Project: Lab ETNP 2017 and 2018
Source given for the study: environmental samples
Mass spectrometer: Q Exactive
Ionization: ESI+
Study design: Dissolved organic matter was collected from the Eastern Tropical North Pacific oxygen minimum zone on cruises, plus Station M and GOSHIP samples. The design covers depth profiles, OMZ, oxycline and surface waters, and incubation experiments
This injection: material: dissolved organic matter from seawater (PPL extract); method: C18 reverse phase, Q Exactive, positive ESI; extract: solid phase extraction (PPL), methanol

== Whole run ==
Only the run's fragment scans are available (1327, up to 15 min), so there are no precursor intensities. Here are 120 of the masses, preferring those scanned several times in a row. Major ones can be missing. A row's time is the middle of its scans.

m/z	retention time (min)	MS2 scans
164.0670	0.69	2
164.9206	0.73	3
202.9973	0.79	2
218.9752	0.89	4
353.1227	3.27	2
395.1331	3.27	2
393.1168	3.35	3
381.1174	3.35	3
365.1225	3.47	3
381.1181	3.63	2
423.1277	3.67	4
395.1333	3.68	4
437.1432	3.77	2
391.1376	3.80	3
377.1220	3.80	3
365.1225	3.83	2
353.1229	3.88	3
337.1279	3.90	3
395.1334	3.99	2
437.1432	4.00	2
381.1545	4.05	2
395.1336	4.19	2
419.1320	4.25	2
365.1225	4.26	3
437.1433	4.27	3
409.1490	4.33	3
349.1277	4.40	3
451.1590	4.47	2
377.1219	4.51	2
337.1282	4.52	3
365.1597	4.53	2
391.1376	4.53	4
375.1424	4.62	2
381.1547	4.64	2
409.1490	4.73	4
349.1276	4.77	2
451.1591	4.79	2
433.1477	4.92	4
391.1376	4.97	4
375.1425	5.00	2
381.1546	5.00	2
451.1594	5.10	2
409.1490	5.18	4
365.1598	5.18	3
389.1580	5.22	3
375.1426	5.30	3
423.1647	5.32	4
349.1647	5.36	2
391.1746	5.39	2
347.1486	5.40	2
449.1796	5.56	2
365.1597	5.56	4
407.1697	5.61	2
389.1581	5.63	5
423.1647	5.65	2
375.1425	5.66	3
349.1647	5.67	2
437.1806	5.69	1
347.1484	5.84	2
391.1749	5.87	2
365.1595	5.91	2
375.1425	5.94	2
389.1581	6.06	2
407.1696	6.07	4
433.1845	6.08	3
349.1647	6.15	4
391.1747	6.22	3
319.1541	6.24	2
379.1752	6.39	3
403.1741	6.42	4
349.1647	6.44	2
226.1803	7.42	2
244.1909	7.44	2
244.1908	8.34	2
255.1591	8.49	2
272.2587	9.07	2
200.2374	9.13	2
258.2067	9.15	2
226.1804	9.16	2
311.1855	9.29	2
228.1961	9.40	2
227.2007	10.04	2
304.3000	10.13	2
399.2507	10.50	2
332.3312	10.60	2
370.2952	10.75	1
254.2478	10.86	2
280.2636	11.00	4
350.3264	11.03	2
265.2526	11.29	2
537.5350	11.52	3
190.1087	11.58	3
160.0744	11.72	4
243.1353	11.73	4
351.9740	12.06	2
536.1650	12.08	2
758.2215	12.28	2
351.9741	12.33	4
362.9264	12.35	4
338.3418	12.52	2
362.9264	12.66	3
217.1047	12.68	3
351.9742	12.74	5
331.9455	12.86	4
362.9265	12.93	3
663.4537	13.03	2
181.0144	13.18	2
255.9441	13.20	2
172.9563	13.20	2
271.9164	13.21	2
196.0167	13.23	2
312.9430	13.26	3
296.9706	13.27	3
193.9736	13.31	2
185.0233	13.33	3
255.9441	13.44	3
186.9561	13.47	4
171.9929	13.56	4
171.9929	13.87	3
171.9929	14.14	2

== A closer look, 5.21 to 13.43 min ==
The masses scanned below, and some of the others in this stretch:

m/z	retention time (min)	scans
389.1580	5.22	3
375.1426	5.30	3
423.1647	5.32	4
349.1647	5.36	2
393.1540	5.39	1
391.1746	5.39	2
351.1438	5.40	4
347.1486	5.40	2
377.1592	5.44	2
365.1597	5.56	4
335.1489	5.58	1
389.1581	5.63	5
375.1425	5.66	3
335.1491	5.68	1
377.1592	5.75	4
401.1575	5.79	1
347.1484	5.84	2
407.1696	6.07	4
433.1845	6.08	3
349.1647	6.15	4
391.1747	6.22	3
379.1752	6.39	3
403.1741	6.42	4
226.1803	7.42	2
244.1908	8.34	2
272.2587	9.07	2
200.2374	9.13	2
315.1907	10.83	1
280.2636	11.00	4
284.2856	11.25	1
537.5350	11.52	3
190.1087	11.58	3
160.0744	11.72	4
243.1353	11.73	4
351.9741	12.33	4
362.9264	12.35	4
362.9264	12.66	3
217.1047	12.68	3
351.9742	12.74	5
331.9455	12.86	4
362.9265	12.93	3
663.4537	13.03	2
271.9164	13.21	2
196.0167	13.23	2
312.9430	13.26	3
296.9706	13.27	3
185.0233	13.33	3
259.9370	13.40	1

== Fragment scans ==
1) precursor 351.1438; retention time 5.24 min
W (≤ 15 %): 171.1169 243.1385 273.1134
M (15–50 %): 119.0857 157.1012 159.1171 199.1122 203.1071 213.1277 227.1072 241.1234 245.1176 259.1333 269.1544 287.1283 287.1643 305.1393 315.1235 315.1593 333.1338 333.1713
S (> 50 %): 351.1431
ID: C18H23O7+; most likely C18H22O7 as [M+H]+. No structure assigned.
Peak formulas, by exact mass:
119.0857 = C9H11+
157.1012 = C12H13+
159.1171 = C12H15+
171.1169 = C13H15+
199.1122 = C14H15O+
203.1071 = C13H15O2+
213.1277 = C15H17O+
227.1072 = C15H15O2+
241.1234 = C16H17O2+
243.1385 = C16H19O2+
245.1176 = C15H17O3+
259.1333 = C16H19O3+ (loss of C2H4O4)
287.1283 = C17H19O4+ (loss of CH2O2 + H2O)
305.1393 = C17H21O5+ (loss of CH2O2)
315.1235 = C18H19O5+ (loss of 2 H2O)
333.1338 = C18H21O6+ (loss of H2O)
351.1431 = C18H23O7+ precursor

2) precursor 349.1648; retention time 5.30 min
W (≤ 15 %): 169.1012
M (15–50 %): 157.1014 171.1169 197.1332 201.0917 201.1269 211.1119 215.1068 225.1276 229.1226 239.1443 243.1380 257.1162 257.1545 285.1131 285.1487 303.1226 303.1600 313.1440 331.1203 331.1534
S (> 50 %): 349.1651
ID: C19H25O6+; most likely C19H24O6 as [M+H]+. No structure assigned.
Peak formulas, by exact mass:
157.1014 = C12H13+
169.1012 = C13H13+
171.1169 = C13H15+
197.1332 = C15H17+
201.0917 = C13H13O2+
201.1269 = C14H17O+
211.1119 = C15H15O+
215.1068 = C14H15O2+
225.1276 = C16H17O+
229.1226 = C15H17O2+
243.1380 = C16H19O2+
257.1545 = C17H21O2+ (loss of C2H4O4)
285.1131 = C17H17O4+
285.1487 = C18H21O3+ (loss of CH2O2 + H2O)
303.1226 = C17H19O5+ (loss of C2H6O)
303.1600 = C18H23O4+ (loss of CH2O2)
313.1440 = C19H21O4+ (loss of 2 H2O)
331.1534 = C19H23O5+ (loss of H2O)
349.1651 = C19H25O6+ precursor

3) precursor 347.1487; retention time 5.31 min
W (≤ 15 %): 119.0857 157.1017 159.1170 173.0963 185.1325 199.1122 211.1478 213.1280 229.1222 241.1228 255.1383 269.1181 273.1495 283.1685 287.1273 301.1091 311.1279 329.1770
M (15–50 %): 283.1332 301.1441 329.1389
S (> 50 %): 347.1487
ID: Composition C19H23O6+; not identified further.
Peak formulas, by exact mass:
119.0857 = C9H11+
157.1017 = C12H13+
159.1170 = C12H15+
173.0963 = C12H13O+
185.1325 = C14H17+
199.1122 = C14H15O+
211.1478 = C16H19+
213.1280 = C15H17O+
229.1222 = C15H17O2+
241.1228 = C16H17O2+
255.1383 = C17H19O2+ (loss of C2H4O4)
269.1181 = C17H17O3+ (loss of C2H6O3)
273.1495 = C17H21O3+ (loss of C2H2O3)
283.1332 = C18H19O3+ (loss of CH2O2 + H2O)
287.1273 = C17H19O4+ (loss of C2H4O2)
301.1441 = C18H21O4+ (loss of CH2O2)
311.1279 = C19H19O4+ (loss of 2 H2O)
329.1389 = C19H21O5+ (loss of H2O)
347.1487 = C19H23O6+ precursor

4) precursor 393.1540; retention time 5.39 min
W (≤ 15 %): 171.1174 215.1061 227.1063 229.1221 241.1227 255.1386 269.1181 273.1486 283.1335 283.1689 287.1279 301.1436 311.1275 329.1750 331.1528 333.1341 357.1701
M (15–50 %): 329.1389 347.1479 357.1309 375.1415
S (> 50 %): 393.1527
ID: Best ion formula, uncertain: C20H25O8+.
Peak formulas, by exact mass:
171.1174 = C13H15+
215.1061 = C14H15O2+
227.1063 = C15H15O2+
229.1221 = C15H17O2+
241.1227 = C16H17O2+
255.1386 = C17H19O2+
269.1181 = C17H17O3+
273.1486 = C17H21O3+
283.1335 = C18H19O3+
287.1279 = C17H19O4+
301.1436 = C18H21O4+ (loss of C2H4O4)
311.1275 = C19H19O4+
329.1389 = C19H21O5+ (loss of CH2O2 + H2O)
333.1341 = C18H21O6+ (loss of C2H4O2)
393.1527 = C20H25O8+ precursor

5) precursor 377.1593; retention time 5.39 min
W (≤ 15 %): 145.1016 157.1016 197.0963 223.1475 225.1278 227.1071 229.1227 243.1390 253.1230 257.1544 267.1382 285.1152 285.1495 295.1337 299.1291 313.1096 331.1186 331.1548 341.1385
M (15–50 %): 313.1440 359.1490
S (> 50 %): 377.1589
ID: Composition C20H25O7+; not identified further.
Peak formulas, by exact mass:
145.1016 = C11H13+
157.1016 = C12H13+
197.0963 = C14H13O+
223.1475 = C17H19+
225.1278 = C16H17O+
227.1071 = C15H15O2+
229.1227 = C15H17O2+
243.1390 = C16H19O2+
253.1230 = C17H17O2+
257.1544 = C17H21O2+
267.1382 = C18H19O2+
285.1495 = C18H21O3+ (loss of C2H4O4)
295.1337 = C19H19O3+
313.1440 = C19H21O4+ (loss of CH2O2 + H2O)
331.1186 = C18H19O6+ (loss of C2H6O)
331.1548 = C19H23O5+ (loss of CH2O2)
341.1385 = C20H21O5+ (loss of 2 H2O)
359.1490 = C20H23O6+ (loss of H2O)
377.1589 = C20H25O7+ precursor

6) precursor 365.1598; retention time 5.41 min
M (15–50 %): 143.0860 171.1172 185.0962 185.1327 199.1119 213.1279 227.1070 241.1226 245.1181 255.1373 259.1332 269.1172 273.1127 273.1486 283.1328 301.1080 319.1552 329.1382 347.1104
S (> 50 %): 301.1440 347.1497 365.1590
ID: C19H25O7+; most likely C19H24O7 as [M+H]+. No structure assigned.
Peak formulas, by exact mass:
143.0860 = C11H11+
171.1172 = C13H15+
185.0962 = C13H13O+
185.1327 = C14H17+
199.1119 = C14H15O+
213.1279 = C15H17O+
227.1070 = C15H15O2+
241.1226 = C16H17O2+
245.1181 = C15H17O3+
255.1373 = C17H19O2+
259.1332 = C16H19O3+
269.1172 = C17H17O3+
273.1127 = C16H17O4+ (loss of C3H8O3)
273.1486 = C17H21O3+ (loss of C2H4O4)
283.1328 = C18H19O3+
301.1080 = C17H17O5+
301.1440 = C18H21O4+ (loss of CH2O2 + H2O)
319.1552 = C18H23O5+ (loss of CH2O2)
329.1382 = C19H21O5+ (loss of 2 H2O)
347.1497 = C19H23O6+ (loss of H2O)
365.1590 = C19H25O7+ precursor

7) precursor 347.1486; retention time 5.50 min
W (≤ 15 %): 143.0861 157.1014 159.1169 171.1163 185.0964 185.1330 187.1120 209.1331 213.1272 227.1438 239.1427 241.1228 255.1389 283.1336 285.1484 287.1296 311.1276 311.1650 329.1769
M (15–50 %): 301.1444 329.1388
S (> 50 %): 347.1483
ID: Composition C19H23O6+; not identified further.
Peak formulas, by exact mass:
143.0861 = C11H11+
157.1014 = C12H13+
159.1169 = C12H15+
171.1163 = C13H15+
185.0964 = C13H13O+
185.1330 = C14H17+
187.1120 = C13H15O+
209.1331 = C16H17+
213.1272 = C15H17O+
227.1438 = C16H19O+
239.1427 = C17H19O+
241.1228 = C16H17O2+
255.1389 = C17H19O2+ (loss of C2H4O4)
283.1336 = C18H19O3+ (loss of CH2O2 + H2O)
285.1484 = C18H21O3+ (loss of CH2O3)
301.1444 = C18H21O4+ (loss of CH2O2)
311.1276 = C19H19O4+ (loss of 2 H2O)
329.1388 = C19H21O5+ (loss of H2O)
347.1483 = C19H23O6+ precursor

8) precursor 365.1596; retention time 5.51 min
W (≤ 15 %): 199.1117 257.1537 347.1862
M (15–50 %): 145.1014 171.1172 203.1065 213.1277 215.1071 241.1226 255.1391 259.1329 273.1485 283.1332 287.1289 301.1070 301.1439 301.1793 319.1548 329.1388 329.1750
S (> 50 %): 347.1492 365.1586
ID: C19H25O7+; most likely C19H24O7 as [M+H]+. No structure assigned.
Peak formulas, by exact mass:
145.1014 = C11H13+
171.1172 = C13H15+
199.1117 = C14H15O+
203.1065 = C13H15O2+
213.1277 = C15H17O+
215.1071 = C14H15O2+
241.1226 = C16H17O2+
255.1391 = C17H19O2+
257.1537 = C17H21O2+
259.1329 = C16H19O3+
273.1485 = C17H21O3+ (loss of C2H4O4)
283.1332 = C18H19O3+
287.1289 = C17H19O4+ (loss of C2H6O3)
301.1070 = C17H17O5+
301.1439 = C18H21O4+ (loss of CH2O2 + H2O)
319.1548 = C18H23O5+ (loss of CH2O2)
329.1388 = C19H21O5+ (loss of 2 H2O)
347.1492 = C19H23O6+ (loss of H2O)
365.1586 = C19H25O7+ precursor

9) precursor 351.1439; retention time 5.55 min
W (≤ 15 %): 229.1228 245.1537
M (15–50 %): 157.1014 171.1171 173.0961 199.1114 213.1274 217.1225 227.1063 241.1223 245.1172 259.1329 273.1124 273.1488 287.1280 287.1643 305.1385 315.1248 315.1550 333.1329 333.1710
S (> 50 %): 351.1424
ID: C18H23O7+; most likely C18H22O7 as [M+H]+. No structure assigned.
Peak formulas, by exact mass:
157.1014 = C12H13+
171.1171 = C13H15+
173.0961 = C12H13O+
199.1114 = C14H15O+
213.1274 = C15H17O+
217.1225 = C14H17O2+
227.1063 = C15H15O2+
229.1228 = C15H17O2+
241.1223 = C16H17O2+
245.1172 = C15H17O3+
245.1537 = C16H21O2+
259.1329 = C16H19O3+ (loss of C2H4O4)
273.1124 = C16H17O4+ (loss of C2H6O3)
273.1488 = C17H21O3+ (loss of CH2O4)
287.1280 = C17H19O4+ (loss of CH2O2 + H2O)
305.1385 = C17H21O5+ (loss of CH2O2)
333.1329 = C18H21O6+ (loss of H2O)
351.1424 = C18H23O7+ precursor

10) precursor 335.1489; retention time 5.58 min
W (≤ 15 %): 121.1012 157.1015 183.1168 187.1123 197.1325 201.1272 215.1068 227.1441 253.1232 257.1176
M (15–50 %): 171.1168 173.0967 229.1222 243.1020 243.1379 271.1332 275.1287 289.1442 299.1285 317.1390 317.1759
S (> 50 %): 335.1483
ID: C18H23O6+; most likely C18H22O6 as [M+H]+. No structure assigned.
Peak formulas, by exact mass:
121.1012 = C9H13+
157.1015 = C12H13+
171.1168 = C13H15+
173.0967 = C12H13O+
183.1168 = C14H15+
187.1123 = C13H15O+
197.1325 = C15H17+
201.1272 = C14H17O+
215.1068 = C14H15O2+
227.1441 = C16H19O+
229.1222 = C15H17O2+
243.1020 = C15H15O3+ (loss of C3H8O3)
243.1379 = C16H19O2+ (loss of C2H4O4)
253.1232 = C17H17O2+
257.1176 = C16H17O3+ (loss of C2H6O3)
271.1332 = C17H19O3+ (loss of CH2O2 + H2O)
275.1287 = C16H19O4+ (loss of C2H4O2)
289.1442 = C17H21O4+ (loss of CH2O2)
299.1285 = C18H19O4+ (loss of 2 H2O)
317.1390 = C18H21O5+ (loss of H2O)
335.1483 = C18H23O6+ precursor

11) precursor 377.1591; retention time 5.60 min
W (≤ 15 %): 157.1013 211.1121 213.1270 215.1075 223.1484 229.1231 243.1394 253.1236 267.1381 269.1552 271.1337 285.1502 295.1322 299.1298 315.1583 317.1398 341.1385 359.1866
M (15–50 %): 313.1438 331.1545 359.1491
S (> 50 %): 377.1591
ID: Composition C20H25O7+; not identified further.
Peak formulas, by exact mass:
157.1013 = C12H13+
211.1121 = C15H15O+
213.1270 = C15H17O+
215.1075 = C14H15O2+
223.1484 = C17H19+
229.1231 = C15H17O2+
267.1381 = C18H19O2+
271.1337 = C17H19O3+
295.1322 = C19H19O3+
313.1438 = C19H21O4+ (loss of CH2O2 + H2O)
331.1545 = C19H23O5+ (loss of CH2O2)
341.1385 = C20H21O5+ (loss of 2 H2O)
359.1491 = C20H23O6+ (loss of H2O)
377.1591 = C20H25O7+ precursor

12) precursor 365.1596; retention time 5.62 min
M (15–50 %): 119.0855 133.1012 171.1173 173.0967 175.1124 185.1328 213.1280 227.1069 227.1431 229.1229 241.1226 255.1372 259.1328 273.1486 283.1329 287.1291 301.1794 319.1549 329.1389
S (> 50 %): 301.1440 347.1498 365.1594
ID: C19H25O7+; most likely C19H24O7 as [M+H]+. No structure assigned.
Peak formulas, by exact mass:
119.0855 = C9H11+
133.1012 = C10H13+
171.1173 = C13H15+
173.0967 = C12H13O+
175.1124 = C12H15O+
185.1328 = C14H17+
213.1280 = C15H17O+
227.1069 = C15H15O2+
227.1431 = C16H19O+
229.1229 = C15H17O2+
241.1226 = C16H17O2+
255.1372 = C17H19O2+
259.1328 = C16H19O3+
273.1486 = C17H21O3+ (loss of C2H4O4)
283.1329 = C18H19O3+
301.1440 = C18H21O4+ (loss of CH2O2 + H2O)
319.1549 = C18H23O5+ (loss of CH2O2)
329.1389 = C19H21O5+ (loss of 2 H2O)
347.1498 = C19H23O6+ (loss of H2O)
365.1594 = C19H25O7+ precursor

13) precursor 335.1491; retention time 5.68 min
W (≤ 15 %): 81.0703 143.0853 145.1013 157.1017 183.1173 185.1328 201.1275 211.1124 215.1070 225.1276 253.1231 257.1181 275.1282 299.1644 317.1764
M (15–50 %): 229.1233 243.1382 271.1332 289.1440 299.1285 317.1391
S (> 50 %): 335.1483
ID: C18H23O6+; most likely C18H22O6 as [M+H]+. No structure assigned.
Peak formulas, by exact mass:
81.0703 = C6H9+
143.0853 = C11H11+
145.1013 = C11H13+
157.1017 = C12H13+
183.1173 = C14H15+
185.1328 = C14H17+
201.1275 = C14H17O+
211.1124 = C15H15O+
215.1070 = C14H15O2+
225.1276 = C16H17O+
229.1233 = C15H17O2+
243.1382 = C16H19O2+ (loss of C2H4O4)
253.1231 = C17H17O2+
257.1181 = C16H17O3+ (loss of C2H6O3)
271.1332 = C17H19O3+ (loss of CH2O2 + H2O)
275.1282 = C16H19O4+ (loss of C2H4O2)
289.1440 = C17H21O4+ (loss of CH2O2)
299.1285 = C18H19O4+ (loss of 2 H2O)
317.1391 = C18H21O5+ (loss of H2O)
335.1483 = C18H23O6+ precursor

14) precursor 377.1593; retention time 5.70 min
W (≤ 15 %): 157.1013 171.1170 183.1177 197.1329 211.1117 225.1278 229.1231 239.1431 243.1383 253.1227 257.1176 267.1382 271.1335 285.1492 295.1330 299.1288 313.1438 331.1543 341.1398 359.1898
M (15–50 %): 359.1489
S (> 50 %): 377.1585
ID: Composition C20H25O7+; not identified further.
Peak formulas, by exact mass:
157.1013 = C12H13+
171.1170 = C13H15+
183.1177 = C14H15+
197.1329 = C15H17+
211.1117 = C15H15O+
225.1278 = C16H17O+
229.1231 = C15H17O2+
239.1431 = C17H19O+
243.1383 = C16H19O2+
253.1227 = C17H17O2+
257.1176 = C16H17O3+
267.1382 = C18H19O2+
271.1335 = C17H19O3+
285.1492 = C18H21O3+ (loss of C2H4O4)
295.1330 = C19H19O3+
299.1288 = C18H19O4+ (loss of C2H6O3)
313.1438 = C19H21O4+ (loss of CH2O2 + H2O)
331.1543 = C19H23O5+ (loss of CH2O2)
359.1489 = C20H23O6+ (loss of H2O)
377.1585 = C20H25O7+ precursor

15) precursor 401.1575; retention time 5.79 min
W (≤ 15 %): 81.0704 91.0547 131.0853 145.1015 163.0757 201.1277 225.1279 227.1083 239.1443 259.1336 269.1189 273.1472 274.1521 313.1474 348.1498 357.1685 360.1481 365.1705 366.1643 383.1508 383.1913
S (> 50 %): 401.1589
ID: Best ion formula, uncertain: C20H26NaO7+.

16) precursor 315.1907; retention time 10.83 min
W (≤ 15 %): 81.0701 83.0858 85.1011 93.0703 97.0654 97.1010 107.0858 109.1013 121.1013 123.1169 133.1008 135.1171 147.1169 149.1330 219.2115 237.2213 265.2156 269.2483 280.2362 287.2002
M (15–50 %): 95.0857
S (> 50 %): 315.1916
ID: Small ions: 149.1330 C11H17+, 147.1169 C11H15+, 135.1171 C10H15+, 133.1008 C10H13+, 123.1169 C9H15+, 121.1013 C9H13+, 109.1013 C8H13+, 107.0858 C8H11+, 97.1010 C7H13+, 97.0654 C6H9O+, 95.0857 C7H11+, 93.0703 C7H9+, 85.1011 C6H13+, 83.0858 C6H11+, 81.0701 C6H9+. No confident formula. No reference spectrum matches.

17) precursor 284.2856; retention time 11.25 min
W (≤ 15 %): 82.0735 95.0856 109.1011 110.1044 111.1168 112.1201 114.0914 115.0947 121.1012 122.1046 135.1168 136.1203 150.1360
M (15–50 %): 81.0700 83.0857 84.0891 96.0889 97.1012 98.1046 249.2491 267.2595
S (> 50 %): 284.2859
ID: Best ion formula, uncertain: C18H36NO+. The selected precursor is its M+2 isotope peak.

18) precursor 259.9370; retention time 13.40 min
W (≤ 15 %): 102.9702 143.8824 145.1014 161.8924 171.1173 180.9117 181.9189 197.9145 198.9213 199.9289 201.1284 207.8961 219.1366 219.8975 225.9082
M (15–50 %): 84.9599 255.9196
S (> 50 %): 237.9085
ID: Likely inorganic or metal-containing ion.

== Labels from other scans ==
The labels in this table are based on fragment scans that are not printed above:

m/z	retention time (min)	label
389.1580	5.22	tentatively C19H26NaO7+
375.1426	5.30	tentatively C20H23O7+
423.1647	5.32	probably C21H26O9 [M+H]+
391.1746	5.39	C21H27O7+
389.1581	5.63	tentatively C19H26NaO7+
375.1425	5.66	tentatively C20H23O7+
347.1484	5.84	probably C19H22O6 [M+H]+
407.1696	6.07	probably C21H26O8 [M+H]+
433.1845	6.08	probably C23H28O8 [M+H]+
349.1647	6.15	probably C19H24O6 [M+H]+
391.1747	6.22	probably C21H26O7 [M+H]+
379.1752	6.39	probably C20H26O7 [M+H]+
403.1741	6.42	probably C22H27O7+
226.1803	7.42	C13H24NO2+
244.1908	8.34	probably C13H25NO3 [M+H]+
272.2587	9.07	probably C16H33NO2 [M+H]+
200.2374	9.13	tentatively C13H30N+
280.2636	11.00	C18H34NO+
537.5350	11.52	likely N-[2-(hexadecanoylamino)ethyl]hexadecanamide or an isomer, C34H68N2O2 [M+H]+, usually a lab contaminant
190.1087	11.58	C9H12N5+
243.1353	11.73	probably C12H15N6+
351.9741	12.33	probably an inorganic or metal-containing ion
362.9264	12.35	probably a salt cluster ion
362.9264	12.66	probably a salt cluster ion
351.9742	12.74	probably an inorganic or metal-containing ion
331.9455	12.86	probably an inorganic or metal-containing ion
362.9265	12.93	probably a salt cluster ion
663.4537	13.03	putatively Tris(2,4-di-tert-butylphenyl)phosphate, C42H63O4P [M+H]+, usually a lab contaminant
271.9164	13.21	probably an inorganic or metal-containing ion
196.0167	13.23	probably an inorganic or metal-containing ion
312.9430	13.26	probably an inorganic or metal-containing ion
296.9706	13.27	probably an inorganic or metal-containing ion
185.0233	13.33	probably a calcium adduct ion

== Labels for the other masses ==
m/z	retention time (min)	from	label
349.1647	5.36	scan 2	probably C19H24O6 [M+H]+
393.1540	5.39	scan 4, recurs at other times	tentatively C20H25O8+ (perhaps background, or a peak's tail)
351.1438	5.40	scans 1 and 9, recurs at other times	probably C18H22O7 [M+H]+ (perhaps background, or a peak's tail)
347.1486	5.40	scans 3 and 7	C19H23O6+
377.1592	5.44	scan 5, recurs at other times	C20H25O7+ (perhaps background, or a peak's tail)
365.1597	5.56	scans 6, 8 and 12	probably C19H24O7 [M+H]+
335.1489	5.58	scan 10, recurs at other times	probably C18H22O6 [M+H]+ (perhaps background, or a peak's tail)
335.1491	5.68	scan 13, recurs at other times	probably C18H22O6 [M+H]+ (perhaps background, or a peak's tail)
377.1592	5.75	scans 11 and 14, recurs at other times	C20H25O7+ (perhaps background, or a peak's tail)
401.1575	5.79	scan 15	tentatively C20H26NaO7+
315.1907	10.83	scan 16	not assigned
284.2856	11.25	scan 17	perhaps an isotope peak of C18H36NO+
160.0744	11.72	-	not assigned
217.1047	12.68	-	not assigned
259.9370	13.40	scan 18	probably an inorganic or metal-containing ion